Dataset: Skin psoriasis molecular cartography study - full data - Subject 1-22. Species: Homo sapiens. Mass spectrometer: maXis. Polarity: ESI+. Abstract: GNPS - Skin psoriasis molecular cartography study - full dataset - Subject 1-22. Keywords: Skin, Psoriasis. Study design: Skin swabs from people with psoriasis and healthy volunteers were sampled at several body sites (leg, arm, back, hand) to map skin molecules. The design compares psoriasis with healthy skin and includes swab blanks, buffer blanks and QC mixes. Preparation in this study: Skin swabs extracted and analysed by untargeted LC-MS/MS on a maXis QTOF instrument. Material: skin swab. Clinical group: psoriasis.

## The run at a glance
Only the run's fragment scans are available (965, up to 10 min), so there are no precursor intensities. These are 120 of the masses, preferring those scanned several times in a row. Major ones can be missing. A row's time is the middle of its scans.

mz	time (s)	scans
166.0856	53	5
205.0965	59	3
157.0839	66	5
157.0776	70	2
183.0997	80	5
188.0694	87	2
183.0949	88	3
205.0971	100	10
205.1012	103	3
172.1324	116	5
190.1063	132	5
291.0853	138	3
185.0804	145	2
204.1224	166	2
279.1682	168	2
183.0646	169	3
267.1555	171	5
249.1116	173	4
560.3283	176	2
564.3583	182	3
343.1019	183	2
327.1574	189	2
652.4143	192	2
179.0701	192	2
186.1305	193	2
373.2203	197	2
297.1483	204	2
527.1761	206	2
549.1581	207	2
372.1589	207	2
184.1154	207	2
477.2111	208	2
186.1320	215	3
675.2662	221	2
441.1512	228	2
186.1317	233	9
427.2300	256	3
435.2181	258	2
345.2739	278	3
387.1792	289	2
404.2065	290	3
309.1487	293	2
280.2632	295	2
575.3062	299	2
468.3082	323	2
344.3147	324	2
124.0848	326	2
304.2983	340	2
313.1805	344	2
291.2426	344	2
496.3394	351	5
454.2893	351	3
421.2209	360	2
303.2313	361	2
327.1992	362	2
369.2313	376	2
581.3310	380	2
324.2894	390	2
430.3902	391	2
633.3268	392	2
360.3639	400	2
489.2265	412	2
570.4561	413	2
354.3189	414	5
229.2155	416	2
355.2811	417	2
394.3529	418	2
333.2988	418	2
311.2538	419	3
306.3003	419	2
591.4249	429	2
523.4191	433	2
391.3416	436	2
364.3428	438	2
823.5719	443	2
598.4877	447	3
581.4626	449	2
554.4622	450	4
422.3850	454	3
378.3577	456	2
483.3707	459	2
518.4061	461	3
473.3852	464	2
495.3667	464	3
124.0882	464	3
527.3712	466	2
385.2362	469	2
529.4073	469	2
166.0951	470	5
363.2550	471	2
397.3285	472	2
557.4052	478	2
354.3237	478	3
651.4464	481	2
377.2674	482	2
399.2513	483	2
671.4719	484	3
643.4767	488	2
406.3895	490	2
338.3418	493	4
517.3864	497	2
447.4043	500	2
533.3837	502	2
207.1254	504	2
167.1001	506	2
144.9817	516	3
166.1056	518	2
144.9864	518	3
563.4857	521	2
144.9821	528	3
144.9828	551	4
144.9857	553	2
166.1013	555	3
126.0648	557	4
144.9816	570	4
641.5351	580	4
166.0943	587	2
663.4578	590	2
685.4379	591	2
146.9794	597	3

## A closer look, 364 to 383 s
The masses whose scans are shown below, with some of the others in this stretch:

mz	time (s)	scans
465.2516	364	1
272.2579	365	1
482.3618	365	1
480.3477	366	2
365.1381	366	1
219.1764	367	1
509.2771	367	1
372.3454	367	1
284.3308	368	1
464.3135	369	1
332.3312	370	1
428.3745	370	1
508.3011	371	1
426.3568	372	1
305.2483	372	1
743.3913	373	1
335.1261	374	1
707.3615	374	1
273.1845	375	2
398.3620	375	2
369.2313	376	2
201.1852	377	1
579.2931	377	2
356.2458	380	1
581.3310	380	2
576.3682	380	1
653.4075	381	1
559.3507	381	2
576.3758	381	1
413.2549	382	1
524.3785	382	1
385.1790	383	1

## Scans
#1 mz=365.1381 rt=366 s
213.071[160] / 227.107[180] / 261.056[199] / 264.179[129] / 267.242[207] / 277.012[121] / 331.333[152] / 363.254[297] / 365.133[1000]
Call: Ion formula probably C20H22NaO5+. A better scan would help confirm this.

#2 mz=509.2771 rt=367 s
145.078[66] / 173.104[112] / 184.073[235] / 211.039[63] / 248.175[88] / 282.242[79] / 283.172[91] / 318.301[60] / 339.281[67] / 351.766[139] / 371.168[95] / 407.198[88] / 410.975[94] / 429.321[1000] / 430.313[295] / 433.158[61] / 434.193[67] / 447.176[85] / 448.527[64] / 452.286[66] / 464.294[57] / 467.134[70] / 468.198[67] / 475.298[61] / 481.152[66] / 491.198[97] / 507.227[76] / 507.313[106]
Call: C22H46NaO9S+; most likely C22H46O9S as [M+Na]+. No structure assigned. (p = 0.83). Class: Organic sulfuric acids and derivatives. A better scan would help confirm this.
Chance of each structure for C22H46O9S [M+Na]+: C12-alkyl-5-ethoxy-sulfate, CCCCCCCCCCCCOCCOCCOCCOCCOCCOS(=O)(=O)O 0.35; something else 0.65
Peak formulas, by exact mass: 283.172: C14H28NaO2S+; 429.321: C22H46NaO6+ loss of SO3

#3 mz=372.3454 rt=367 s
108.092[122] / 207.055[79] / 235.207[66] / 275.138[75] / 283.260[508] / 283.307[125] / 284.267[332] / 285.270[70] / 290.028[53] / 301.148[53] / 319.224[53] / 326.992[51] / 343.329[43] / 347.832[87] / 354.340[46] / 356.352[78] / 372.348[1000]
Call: The ion is C22H46NO3+. A better scan would help confirm this.

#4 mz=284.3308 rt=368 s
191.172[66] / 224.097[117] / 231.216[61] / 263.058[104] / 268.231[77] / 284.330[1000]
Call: Ion formula probably C19H42N+.

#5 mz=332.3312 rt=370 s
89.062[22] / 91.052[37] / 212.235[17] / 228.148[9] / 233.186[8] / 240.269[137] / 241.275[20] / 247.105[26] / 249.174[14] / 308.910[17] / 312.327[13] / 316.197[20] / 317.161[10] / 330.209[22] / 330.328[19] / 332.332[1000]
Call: [M]+ of C23H42N: Benzyl-dimethyl-tetradecylammonium, CCCCCCCCCCCCCC[N+](C)(C)Cc1ccccc1, or an isomer much like it.

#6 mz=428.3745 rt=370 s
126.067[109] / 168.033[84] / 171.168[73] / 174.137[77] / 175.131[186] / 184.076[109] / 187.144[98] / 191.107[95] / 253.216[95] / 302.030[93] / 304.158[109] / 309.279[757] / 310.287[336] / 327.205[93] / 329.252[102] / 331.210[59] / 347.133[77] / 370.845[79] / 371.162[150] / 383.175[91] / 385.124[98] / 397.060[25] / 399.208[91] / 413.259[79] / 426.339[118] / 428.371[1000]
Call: Ion formula probably C25H50NO4+. (p = 0.84).
Peak formulas, by exact mass: 175.131: C9H19O3+; 191.107: C12H15O2+; 253.216: C16H29O2+; 309.279: C20H37O2+; 428.371: C25H50NO4+ (precursor)

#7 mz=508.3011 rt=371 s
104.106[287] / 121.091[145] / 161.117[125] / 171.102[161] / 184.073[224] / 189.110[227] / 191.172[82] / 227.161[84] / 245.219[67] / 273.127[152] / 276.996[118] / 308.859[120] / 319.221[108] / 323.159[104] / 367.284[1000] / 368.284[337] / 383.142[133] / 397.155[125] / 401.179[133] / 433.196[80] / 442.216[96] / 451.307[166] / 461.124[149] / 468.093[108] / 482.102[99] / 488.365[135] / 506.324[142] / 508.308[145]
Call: Ion formula probably C24H47NO8P+. (p = 0.75).
Peak formulas, by exact mass: 104.106: C5H14NO+; 161.117: C8H17O3+; 171.102: C9H15O3+; 184.073: C5H15NO4P+; 367.284: C22H39O4+; 508.308: C24H47NO8P+ (precursor)

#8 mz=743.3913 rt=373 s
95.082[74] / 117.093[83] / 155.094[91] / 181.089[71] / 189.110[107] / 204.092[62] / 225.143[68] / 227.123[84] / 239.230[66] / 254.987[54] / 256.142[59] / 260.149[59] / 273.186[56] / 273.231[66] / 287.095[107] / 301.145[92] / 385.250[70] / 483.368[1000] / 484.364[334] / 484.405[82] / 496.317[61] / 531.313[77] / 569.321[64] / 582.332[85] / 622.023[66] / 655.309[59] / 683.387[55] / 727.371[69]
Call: Probably PI 25:1;O2, C34H63O15P, as [M+H]+. A better scan would help confirm this. (p = 0.73).
Peak formulas, by exact mass: 273.186: C18H25O2+; 287.095: C9H19O10+; 301.145: C18H21O4+; 483.368: C28H51O6+; 531.313: C27H47O10+; 655.309: C29H52O14P+ loss of C5H12O; 727.371: C33H60O15P+ loss of CH4

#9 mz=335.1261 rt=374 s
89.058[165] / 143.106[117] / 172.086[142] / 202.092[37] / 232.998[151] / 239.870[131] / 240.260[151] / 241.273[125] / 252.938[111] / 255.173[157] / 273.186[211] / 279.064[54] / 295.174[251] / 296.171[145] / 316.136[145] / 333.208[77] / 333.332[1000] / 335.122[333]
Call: Ion formula probably C19H20NaO4+. This ion alone may not settle the call. Some main peaks are unassigned, so the spectrum may be mixed.

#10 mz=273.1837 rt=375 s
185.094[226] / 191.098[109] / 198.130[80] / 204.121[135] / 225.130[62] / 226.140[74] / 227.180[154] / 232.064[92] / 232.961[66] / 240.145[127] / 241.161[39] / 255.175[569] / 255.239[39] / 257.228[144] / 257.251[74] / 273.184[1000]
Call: Tentatively Galaxolidone, CC1COC(=O)c2cc3c(cc21)C(C)(C)C(C)C3(C)C (C18H24O2, [M+H]+).

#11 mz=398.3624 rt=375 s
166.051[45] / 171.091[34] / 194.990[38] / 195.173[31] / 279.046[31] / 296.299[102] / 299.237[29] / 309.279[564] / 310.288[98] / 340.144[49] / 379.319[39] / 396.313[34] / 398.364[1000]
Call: The ion is C24H48NO3+. A better scan would help confirm this. (p = 0.91).
Peak formulas, by exact mass: 195.173: C13H23O+; 309.279: C20H37O2+ loss of C4H11NO; 398.364: C24H48NO3+ (precursor)

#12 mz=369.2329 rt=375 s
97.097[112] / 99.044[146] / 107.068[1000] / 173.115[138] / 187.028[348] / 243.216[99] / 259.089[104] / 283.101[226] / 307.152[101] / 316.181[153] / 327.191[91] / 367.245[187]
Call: Ion formula probably C17H37O6S+. A better scan would help confirm this. Some main peaks are unassigned, so the spectrum may be mixed.

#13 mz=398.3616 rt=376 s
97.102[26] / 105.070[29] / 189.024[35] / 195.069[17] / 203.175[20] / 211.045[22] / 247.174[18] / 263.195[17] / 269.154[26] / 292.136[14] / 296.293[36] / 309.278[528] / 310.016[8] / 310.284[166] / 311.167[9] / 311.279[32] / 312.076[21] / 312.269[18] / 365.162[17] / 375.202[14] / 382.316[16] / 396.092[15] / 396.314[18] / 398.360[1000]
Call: The ion is C24H48NO3+. A better scan would help confirm this. (p = 0.91).
Peak formulas, by exact mass: 105.070: C8H9+; 296.293: C19H38NO+; 309.278: C20H37O2+ loss of C4H11NO; 398.360: C24H48NO3+ (precursor)

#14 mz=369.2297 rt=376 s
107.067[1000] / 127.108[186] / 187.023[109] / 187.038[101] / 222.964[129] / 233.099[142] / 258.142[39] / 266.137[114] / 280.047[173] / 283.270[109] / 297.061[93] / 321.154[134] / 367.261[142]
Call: Ion formula probably C17H37O6S+. A better scan would help confirm this. Some main peaks are unassigned, so the spectrum may be mixed.

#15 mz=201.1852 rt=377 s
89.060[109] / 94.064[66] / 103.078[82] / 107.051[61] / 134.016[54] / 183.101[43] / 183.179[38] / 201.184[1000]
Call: [M+H]+ of C12H24O2; a weak lead is Dodecanoic acid, CCCCCCCCCCCC(=O)O or something close to it.

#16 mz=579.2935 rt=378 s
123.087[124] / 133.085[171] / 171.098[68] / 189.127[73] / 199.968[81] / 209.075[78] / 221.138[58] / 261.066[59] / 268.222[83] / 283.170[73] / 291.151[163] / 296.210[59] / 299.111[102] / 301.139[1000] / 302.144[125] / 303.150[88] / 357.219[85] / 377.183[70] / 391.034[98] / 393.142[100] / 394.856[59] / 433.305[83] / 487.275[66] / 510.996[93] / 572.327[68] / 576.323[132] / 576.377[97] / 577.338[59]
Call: Ion formula probably C32H44NaO8+. A better scan would help confirm this. (p = 0.78).
Peak formulas, by exact mass: 171.098: C7H16NaO3+; 189.127: C13H17O+; 283.170: C19H23O2+; 301.139: C16H22NaO4+; 433.305: C28H42NaO2+

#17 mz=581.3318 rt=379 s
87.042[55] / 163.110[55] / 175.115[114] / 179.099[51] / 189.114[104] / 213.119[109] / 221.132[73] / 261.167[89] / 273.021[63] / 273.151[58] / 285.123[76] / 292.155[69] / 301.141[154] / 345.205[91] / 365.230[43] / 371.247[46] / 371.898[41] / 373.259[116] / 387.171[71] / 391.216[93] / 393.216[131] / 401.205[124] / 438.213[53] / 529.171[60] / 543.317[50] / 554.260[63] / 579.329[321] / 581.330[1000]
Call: Ion formula probably C29H50NaO10+. This ion alone may not settle the call.

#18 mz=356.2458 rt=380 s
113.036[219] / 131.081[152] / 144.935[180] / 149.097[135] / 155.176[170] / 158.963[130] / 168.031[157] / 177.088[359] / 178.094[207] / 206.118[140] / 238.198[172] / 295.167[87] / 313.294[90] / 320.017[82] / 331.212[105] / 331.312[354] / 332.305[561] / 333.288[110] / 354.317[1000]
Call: Ion formula probably C19H34NO5+. A better scan would help confirm this. Some main peaks are unassigned, so the spectrum may be mixed.

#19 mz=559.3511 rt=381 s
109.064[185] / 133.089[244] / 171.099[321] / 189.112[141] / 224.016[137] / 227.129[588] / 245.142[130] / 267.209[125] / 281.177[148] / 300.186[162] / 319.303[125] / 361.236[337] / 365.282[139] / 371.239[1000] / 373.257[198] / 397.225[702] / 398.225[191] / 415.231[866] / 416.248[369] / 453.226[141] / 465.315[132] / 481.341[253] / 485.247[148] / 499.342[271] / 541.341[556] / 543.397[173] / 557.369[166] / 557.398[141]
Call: Ion formula probably C29H51O10+. A better scan would help confirm this.

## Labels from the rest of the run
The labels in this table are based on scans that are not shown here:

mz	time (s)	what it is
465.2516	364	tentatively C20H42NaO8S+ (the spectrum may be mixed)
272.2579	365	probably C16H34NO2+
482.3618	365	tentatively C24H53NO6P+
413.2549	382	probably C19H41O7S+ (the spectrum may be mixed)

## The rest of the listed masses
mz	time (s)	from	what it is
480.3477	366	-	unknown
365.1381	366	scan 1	tentatively C20H22NaO5+
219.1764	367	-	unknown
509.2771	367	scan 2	probably C22H46O9S [M+Na]+
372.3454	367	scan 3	probably C22H46NO3+
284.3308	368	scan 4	tentatively C19H42N+
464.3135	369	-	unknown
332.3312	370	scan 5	likely Benzyl-dimethyl-tetradecylammonium or an isomer, C23H42N [M]+, usually a lab contaminant
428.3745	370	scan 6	tentatively C25H50NO4+
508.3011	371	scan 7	tentatively C24H47NO8P+
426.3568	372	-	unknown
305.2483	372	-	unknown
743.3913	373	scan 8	likely PI 25:1;O2, C34H63O15P [M+H]+
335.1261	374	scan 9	tentatively C19H20NaO4+ (the spectrum may be mixed)
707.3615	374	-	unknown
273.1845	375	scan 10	tentatively Galaxolidone, C18H24O2 [M+H]+, usually a lab contaminant
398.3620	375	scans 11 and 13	probably C24H48NO3+
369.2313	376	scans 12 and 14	tentatively C17H37O6S+ (the spectrum may be mixed)
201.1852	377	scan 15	tentatively Dodecanoic acid or an isomer, C12H24O2 [M+H]+
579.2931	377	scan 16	tentatively C32H44NaO8+
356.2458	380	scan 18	tentatively C19H34NO5+ (the spectrum may be mixed)
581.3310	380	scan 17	tentatively C29H50NaO10+
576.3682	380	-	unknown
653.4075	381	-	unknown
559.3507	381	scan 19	tentatively C29H51O10+
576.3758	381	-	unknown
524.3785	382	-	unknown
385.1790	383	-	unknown